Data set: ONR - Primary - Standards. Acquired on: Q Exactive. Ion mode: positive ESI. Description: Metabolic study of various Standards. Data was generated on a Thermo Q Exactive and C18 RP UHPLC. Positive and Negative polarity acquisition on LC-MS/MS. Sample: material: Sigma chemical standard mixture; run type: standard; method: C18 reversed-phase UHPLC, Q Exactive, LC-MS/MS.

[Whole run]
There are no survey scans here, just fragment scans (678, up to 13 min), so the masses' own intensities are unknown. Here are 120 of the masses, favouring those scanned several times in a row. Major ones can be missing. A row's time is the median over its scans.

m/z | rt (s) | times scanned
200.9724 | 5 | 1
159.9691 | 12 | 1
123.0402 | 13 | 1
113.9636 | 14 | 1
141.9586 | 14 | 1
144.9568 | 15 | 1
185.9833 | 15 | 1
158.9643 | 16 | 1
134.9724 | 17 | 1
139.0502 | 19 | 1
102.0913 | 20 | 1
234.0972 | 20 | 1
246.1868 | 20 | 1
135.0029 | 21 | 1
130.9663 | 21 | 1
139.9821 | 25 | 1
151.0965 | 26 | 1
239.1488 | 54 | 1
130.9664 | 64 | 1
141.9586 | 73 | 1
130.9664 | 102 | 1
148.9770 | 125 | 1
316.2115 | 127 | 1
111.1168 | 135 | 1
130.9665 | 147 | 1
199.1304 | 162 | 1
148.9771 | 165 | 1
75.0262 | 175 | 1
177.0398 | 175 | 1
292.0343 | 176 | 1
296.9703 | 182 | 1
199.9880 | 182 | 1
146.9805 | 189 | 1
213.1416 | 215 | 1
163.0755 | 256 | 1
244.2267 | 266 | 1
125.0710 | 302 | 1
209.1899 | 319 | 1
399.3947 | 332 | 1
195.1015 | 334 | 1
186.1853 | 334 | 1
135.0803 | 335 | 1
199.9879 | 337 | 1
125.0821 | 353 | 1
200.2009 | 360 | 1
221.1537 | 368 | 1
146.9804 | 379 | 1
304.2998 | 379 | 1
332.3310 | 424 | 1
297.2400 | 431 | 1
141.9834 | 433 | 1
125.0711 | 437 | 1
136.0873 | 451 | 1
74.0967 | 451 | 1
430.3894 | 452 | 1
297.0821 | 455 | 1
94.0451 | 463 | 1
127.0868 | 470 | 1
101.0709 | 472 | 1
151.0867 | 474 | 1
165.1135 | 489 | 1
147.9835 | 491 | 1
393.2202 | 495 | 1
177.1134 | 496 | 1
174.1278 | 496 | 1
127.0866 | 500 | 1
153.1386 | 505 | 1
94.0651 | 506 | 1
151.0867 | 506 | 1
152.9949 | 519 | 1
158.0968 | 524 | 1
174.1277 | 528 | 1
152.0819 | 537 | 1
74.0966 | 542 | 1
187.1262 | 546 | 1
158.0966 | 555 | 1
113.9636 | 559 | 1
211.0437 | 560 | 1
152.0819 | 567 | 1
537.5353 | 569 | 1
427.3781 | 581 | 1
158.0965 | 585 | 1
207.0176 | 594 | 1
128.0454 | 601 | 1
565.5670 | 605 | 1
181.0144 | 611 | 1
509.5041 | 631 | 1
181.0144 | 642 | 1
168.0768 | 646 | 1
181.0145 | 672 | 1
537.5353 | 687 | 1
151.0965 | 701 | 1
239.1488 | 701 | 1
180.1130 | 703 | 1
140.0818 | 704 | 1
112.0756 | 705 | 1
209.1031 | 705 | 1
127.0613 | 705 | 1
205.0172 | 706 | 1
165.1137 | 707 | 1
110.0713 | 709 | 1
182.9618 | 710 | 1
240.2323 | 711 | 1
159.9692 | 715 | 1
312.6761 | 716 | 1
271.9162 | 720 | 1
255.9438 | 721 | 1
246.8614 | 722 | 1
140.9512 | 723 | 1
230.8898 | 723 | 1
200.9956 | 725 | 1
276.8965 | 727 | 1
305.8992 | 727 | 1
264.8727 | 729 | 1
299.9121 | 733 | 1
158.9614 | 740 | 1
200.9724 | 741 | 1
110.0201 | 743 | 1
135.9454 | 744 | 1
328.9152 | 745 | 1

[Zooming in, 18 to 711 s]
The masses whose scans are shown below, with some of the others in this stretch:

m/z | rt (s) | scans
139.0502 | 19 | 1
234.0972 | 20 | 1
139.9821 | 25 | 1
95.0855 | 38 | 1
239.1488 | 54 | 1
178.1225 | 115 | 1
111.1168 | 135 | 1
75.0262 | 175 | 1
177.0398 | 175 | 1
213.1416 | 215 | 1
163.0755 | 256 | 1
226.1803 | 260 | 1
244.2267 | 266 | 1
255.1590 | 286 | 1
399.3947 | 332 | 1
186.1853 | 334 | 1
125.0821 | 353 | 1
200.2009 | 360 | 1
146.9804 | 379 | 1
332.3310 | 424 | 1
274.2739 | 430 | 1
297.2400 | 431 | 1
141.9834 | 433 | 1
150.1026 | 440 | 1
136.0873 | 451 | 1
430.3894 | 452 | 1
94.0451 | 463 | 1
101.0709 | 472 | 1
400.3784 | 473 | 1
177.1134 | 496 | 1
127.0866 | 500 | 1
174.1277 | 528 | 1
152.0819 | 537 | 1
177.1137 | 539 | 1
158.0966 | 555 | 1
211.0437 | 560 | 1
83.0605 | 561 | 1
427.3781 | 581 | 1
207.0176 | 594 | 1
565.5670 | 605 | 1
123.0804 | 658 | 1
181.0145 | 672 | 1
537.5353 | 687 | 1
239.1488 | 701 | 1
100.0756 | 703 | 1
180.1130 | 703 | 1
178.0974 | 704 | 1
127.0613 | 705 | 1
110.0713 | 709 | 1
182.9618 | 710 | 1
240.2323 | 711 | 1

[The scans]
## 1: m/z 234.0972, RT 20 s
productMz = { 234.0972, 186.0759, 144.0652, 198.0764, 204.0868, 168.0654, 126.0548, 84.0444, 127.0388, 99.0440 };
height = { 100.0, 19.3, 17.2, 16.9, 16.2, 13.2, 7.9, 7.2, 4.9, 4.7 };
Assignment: Composition C9H16NO6+; not identified further. (p = 1.00).
Peak formulas, by exact mass:
- m/z 234.0972 C9H16NO6+ (precursor)
- m/z 204.0868 C8H14NO5+ (CH2O lost)
- m/z 198.0764 C9H12NO4+ (2 H2O lost)
- m/z 186.0759 C8H12NO4+ (CH4O2 lost)
- m/z 168.0654 C8H10NO3+
- m/z 144.0652 C6H10NO3+ (C3H6O3 lost)
- m/z 127.0388 C6H7O3+ (C3H9NO3 lost)
- m/z 126.0548 C6H8NO2+ (C3H8O4 lost)
- m/z 99.0440 C5H7O2+ (C4H9NO4 lost)
- m/z 84.0444 C4H6NO+ (C5H10O5 lost)

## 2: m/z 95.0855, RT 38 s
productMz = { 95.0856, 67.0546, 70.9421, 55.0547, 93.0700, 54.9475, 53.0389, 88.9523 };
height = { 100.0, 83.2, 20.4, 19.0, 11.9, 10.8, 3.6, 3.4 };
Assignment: Composition C7H11+; not identified further. (p = 1.00).
Peak formulas, by exact mass:
- m/z 95.0856 C7H11+ (precursor)
- m/z 67.0546 C5H7+ (C2H4 lost)
- m/z 55.0547 C4H7+ (C3H4 lost)
- m/z 53.0389 C4H5+ (C3H6 lost)

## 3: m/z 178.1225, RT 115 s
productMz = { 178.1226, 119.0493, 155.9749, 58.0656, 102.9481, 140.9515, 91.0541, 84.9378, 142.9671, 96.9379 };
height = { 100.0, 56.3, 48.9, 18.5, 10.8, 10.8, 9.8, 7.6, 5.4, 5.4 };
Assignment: Composition C11H16NO+; not identified further. (p = 1.00).
Peak formulas, by exact mass:
- m/z 178.1226 C11H16NO+ (precursor)
- m/z 119.0493 C8H7O+ (C3H9N lost)
- m/z 91.0541 C7H7+ (C4H9NO lost)
- m/z 58.0656 C3H8N+ (C8H8O lost)
Candidates for C11H16NO [M]+, with the chance of each:
- 0.23 trimethyl(phenacyl)azanium, C[N+](C)(C)CC(=O)c1ccccc1
- 0.18 (3-formylphenyl)methyl-trimethylazanium, C[N+](C)(C)Cc1cccc(C=O)c1
- 0.17 (2-formylphenyl)methyl-trimethylazanium, C[N+](C)(C)Cc1ccccc1C=O
- 0.04 (4-formylphenyl)methyl-trimethylazanium, C[N+](C)(C)Cc1ccc(C=O)cc1
- 0.38 something else

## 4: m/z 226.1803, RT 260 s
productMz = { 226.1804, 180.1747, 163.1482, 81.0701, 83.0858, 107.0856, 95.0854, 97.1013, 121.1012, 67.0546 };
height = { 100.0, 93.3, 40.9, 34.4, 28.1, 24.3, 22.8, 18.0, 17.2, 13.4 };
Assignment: Composition C13H24NO2+; not identified further. (p = 1.00).
Peak formulas, by exact mass:
- m/z 226.1804 C13H24NO2+ (precursor)
- m/z 180.1747 C12H22N+ (CH2O2 lost)
- m/z 163.1482 C12H19+ (CH5NO2 lost)
- m/z 121.1012 C9H13+ (C4H11NO2 lost)
- m/z 107.0856 C8H11+ (C5H13NO2 lost)
- m/z 97.1013 C7H13+ (C6H11NO2 lost)
- m/z 95.0854 C7H11+ (C6H13NO2 lost)
- m/z 83.0858 C6H11+ (C7H13NO2 lost)
- m/z 81.0701 C6H9+ (C7H15NO2 lost)
- m/z 67.0546 C5H7+ (C8H17NO2 lost)
Candidates, with the chance of each:
- 0.09 13-amino-13-oxotridecanoic acid, NC(=O)CCCCCCCCCCCC(=O)O as [M+H-H2O]+ (in silico)
- 0.03 azacyclotetradecane-2,14-dione, O=C1CCCCCCCCCCCC(=O)N1 as [M+H]+
- 0.03 12-(methylamino)-12-oxododecanoic acid, CNC(=O)CCCCCCCCCCC(=O)O as [M+H-H2O]+
- 0.85 something else

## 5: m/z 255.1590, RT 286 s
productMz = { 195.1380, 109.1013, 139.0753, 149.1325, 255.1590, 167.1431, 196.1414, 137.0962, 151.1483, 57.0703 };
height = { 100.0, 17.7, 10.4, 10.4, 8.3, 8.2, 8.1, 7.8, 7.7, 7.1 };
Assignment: Likely formula C14H22O4 ([M+H]+, ion C14H23O4+). (p = 0.90).
Peak formulas, by exact mass:
- m/z 255.1590 C14H23O4+ (precursor)
- m/z 195.1380 C12H19O2+ (C2H4O2 lost)
- m/z 167.1431 C11H19O+ (C3H4O3 lost)
- m/z 151.1483 C11H19+ (C3H4O4 lost)
- m/z 149.1325 C11H17+ (C3H6O4 lost)
- m/z 139.0753 C8H11O2+ (C6H12O2 lost)
- m/z 137.0962 C9H13O+ (C5H10O3 lost)
- m/z 109.1013 C8H13+ (C6H10O4 lost)
- m/z 57.0703 C4H9+ (C10H14O4 lost)

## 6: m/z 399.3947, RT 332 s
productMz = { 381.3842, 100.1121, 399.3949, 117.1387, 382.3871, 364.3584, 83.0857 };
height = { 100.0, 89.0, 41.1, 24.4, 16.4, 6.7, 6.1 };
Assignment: Level 3: related to the [M+H]+ ion of 3-hydroxyoctadecanoyl amylamine, CCCCCCCCCCCCCCCC(O)CC(=O)NCCCCC, with +CH3N (+29.0265 Da). Ion C24H51N2O2+, neutral C24H50N2O2. The scaffold is a hypothesis.
Peak formulas, by exact mass:
- m/z 399.3949 C24H51N2O2+ (precursor)
- m/z 381.3842 C24H49N2O+ (H2O lost)
- m/z 117.1387 C6H17N2+
- m/z 100.1121 C6H14N+
- m/z 83.0857 C6H11+

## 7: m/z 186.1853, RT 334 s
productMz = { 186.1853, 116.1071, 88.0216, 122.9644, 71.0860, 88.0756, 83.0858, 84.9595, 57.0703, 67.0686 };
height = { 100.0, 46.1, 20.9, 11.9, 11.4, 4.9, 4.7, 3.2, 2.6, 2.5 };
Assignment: Likely formula C11H23NO ([M+H]+, ion C11H24NO+). (p = 0.97).
Peak formulas, by exact mass:
- m/z 186.1853 C11H24NO+ (precursor)
- m/z 116.1071 C6H14NO+ (C5H10 lost)
- m/z 88.0756 C4H10NO+ (C7H14 lost)
- m/z 83.0858 C6H11+ (C5H13NO lost)
- m/z 71.0860 C5H11+ (C6H13NO lost)
- m/z 57.0703 C4H9+ (C7H15NO lost)
Candidates for C11H23NO [M+H]+, with the chance of each:
- 0.12 CCC(C)CNC(=O)C(C)C(C)C (in silico)
- 0.08 N-[(2S)-2-methylbutyl]hexanamide, CCCCCC(=O)NCC(C)CC
- 0.08 3-methyl-N-(2-methylbutyl)pentanamide, CCC(C)CNC(=O)CC(C)CC
- 0.07 N-pentylhexanamide, CCCCCNC(=O)CCCCC
- 0.65 something else

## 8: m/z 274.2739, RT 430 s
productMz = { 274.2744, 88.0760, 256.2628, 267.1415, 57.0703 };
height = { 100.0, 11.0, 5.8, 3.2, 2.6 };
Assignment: Likely formula C16H35NO2 ([M+H]+, ion C16H36NO2+). (p = 0.97).
Peak formulas, by exact mass:
- m/z 274.2744 C16H36NO2+ (precursor)
- m/z 256.2628 C16H34NO+ (H2O lost)
- m/z 88.0760 C4H10NO+ (C12H26O lost)
- m/z 57.0703 C4H9+
Candidates, with the chance of each:
- 0.32 Lauryldiethanolamine, CCCCCCCCCCCCN(CCO)CCO as [M+H]+
- 0.06 Palmitic acid, CCCCCCCCCCCCCCCC(=O)O as [M+NH4]+
- 0.62 something else

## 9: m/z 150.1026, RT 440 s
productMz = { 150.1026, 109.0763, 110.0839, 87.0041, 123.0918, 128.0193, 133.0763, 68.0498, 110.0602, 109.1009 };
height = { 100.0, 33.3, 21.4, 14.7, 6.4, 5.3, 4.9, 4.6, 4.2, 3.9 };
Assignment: Composition C8H12N3+; not identified further. (p = 0.98).
Peak formulas, by exact mass:
- m/z 150.1026 C8H12N3+ (precursor)
- m/z 133.0763 C8H9N2+ (NH3 lost)
- m/z 123.0918 C7H11N2+ (HCN lost)
- m/z 109.0763 C6H9N2+ (C2H3N lost)
- m/z 68.0498 C4H6N+ (C4H6N2 lost)

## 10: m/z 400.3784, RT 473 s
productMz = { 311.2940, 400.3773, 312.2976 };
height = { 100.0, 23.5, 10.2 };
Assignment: Composition C24H50NO3+; not identified further. (p = 0.98).
Peak formulas, by exact mass:
- m/z 400.3773 C24H50NO3+ (precursor)
- m/z 311.2940 C20H39O2+ (C4H11NO lost)
Candidates for C24H50NO3 [M]+, with the chance of each:
- 0.42 2-hydroxyethyl-dimethyl-(2-octadecanoyloxyethyl)azanium, CCCCCCCCCCCCCCCCCC(=O)OCC[N+](C)(C)CCO
- 0.58 something else

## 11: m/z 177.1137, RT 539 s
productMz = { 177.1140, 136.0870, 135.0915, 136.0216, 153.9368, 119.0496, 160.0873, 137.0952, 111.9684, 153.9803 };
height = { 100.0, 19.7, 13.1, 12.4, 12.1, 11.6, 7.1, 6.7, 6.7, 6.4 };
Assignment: Composition C9H13N4+; not identified further. (p = 0.94).
Peak formulas, by exact mass:
- m/z 177.1140 C9H13N4+ (precursor)
- m/z 160.0873 C9H10N3+ (NH3 lost)
- m/z 137.0952 C7H11N3+•
- m/z 136.0870 C7H10N3+ (C2H3N lost)
- m/z 135.0915 C8H11N2+ (CH2N2 lost)

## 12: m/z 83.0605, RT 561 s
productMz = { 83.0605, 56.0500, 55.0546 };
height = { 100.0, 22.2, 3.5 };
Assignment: Likely formula C4H6N2 ([M+H]+, ion C4H7N2+). (p = 0.97).
Peak formulas, by exact mass:
- m/z 83.0605 C4H7N2+ (precursor)
- m/z 56.0500 C3H6N+ (HCN lost)
Candidates for C4H6N2 [M+H]+, with the chance of each:
- 0.38 Fomepizole, Cc1cn[nH]c1
- 0.07 4-methylimidazole, Cc1cnc[nH]1
- 0.55 something else

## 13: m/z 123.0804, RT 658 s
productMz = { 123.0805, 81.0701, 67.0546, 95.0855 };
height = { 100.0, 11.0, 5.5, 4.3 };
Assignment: Likely formula C8H10O ([M+H]+, ion C8H11O+). (p = 0.96).
Peak formulas, by exact mass:
- m/z 123.0805 C8H11O+ (precursor)
- m/z 95.0855 C7H11+ (CO lost)
- m/z 81.0701 C6H9+ (C2H2O lost)
- m/z 67.0546 C5H7+ (C3H4O lost)
Candidates for C8H10O [M+H]+, with the chance of each:
- 0.18 4-Ethylphenol, CCc1ccc(O)cc1
- 0.04 2-Phenylethanol, OCCc1ccccc1
- 0.03 2-Ethylphenol, CCc1ccccc1O
- 0.03 2-Methylbenzyl alcohol, Cc1ccccc1CO
- 0.72 something else

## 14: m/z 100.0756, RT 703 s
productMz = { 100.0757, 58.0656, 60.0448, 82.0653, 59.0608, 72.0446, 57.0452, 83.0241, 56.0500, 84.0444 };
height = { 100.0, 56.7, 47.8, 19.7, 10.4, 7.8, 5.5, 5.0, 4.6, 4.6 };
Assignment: Composition C5H10NO+; not identified further. (p = 1.00).
Peak formulas, by exact mass:
- m/z 100.0757 C5H10NO+ (precursor)
- m/z 84.0444 C4H6NO+ (CH4 lost)
- m/z 82.0653 C5H8N+ (H2O lost)
- m/z 72.0446 C3H6NO+ (C2H4 lost)
- m/z 60.0448 C2H6NO+ (C3H4 lost)
- m/z 58.0656 C3H8N+ (C2H2O lost)
- m/z 56.0500 C3H6N+ (C2H4O lost)

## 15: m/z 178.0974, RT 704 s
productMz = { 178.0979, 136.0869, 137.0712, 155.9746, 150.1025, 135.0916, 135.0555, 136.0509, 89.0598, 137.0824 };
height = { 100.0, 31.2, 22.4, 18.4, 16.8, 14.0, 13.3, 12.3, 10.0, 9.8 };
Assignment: Composition C9H12N3O+; not identified further. (p = 0.97).
Peak formulas, by exact mass:
- m/z 178.0979 C9H12N3O+ (precursor)
- m/z 150.1025 C8H12N3+ (CO lost)
- m/z 137.0712 C7H9N2O+ (C2H3N lost)
- m/z 136.0869 C7H10N3+ (C2H2O lost)
- m/z 136.0509 C6H6N3O+ (C3H6 lost)
- m/z 135.0916 C8H11N2+ (HNCO lost)
- m/z 135.0555 C7H7N2O+ (C2H5N lost)

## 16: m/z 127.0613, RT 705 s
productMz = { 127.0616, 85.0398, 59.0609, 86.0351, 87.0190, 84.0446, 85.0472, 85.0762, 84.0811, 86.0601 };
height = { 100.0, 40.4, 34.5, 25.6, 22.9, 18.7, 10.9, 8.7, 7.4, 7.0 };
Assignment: Composition C4H7N4O+; not identified further. (p = 0.97).
Peak formulas, by exact mass:
- m/z 127.0616 C4H7N4O+ (precursor)
- m/z 85.0398 C3H5N2O+ (CH2N2 lost)
- m/z 59.0609 C2H7N2+ (C2N2O lost)

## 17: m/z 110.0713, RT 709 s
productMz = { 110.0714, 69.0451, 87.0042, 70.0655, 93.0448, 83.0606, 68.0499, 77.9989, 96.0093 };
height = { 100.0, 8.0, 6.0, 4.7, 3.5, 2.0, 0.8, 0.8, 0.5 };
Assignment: Composition C5H8N3+; not identified further. (p = 1.00).
Peak formulas, by exact mass:
- m/z 110.0714 C5H8N3+ (precursor)
- m/z 93.0448 C5H5N2+ (NH3 lost)
- m/z 83.0606 C4H7N2+ (HCN lost)
- m/z 70.0655 C4H8N+ (CN2 lost)
- m/z 69.0451 C3H5N2+ (C2H3N lost)
- m/z 68.0499 C4H6N+ (CH2N2 lost)

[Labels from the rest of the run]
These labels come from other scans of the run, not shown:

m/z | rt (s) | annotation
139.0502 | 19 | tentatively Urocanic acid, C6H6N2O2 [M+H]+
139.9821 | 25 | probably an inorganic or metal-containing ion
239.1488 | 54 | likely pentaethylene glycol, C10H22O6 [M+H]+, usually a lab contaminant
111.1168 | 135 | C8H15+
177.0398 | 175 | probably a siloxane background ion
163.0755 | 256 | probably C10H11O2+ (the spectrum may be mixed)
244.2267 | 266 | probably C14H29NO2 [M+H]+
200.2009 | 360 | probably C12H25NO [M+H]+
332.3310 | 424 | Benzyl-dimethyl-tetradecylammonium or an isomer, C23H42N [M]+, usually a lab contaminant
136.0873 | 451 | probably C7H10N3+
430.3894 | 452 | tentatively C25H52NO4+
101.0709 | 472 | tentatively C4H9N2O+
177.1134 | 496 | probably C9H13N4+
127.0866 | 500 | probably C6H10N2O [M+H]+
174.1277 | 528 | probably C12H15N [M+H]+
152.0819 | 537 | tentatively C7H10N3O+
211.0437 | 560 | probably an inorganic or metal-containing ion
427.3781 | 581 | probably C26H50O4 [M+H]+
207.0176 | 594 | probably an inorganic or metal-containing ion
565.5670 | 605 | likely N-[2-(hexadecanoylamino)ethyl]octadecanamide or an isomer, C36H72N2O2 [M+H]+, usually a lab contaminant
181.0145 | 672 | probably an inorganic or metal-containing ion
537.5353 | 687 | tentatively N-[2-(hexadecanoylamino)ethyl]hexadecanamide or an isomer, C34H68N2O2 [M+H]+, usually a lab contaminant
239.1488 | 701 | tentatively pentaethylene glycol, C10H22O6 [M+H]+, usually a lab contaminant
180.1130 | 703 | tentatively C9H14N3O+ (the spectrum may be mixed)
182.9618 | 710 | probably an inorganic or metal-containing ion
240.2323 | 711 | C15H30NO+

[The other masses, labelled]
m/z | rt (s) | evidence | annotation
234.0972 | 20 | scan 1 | C9H16NO6+
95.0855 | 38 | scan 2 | C7H11+
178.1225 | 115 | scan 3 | C11H16NO+
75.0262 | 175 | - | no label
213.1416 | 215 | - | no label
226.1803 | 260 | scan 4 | C13H24NO2+
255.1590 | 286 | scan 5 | probably C14H22O4 [M+H]+
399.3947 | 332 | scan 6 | probably C24H50N2O2 [M+H]+
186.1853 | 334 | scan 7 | probably C11H23NO [M+H]+
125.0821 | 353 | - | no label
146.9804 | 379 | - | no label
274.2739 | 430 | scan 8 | probably C16H35NO2 [M+H]+
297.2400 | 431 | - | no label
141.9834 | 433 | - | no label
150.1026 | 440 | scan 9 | C8H12N3+
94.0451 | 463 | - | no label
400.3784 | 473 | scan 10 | C24H50NO3+
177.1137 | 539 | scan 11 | C9H13N4+
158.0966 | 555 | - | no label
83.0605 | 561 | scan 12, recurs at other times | probably C4H6N2 [M+H]+ (perhaps background, or a peak's tail)
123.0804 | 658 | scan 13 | probably C8H10O [M+H]+
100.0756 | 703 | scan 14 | C5H10NO+
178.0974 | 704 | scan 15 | C9H12N3O+
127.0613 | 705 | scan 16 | C4H7N4O+
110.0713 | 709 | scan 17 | C5H8N3+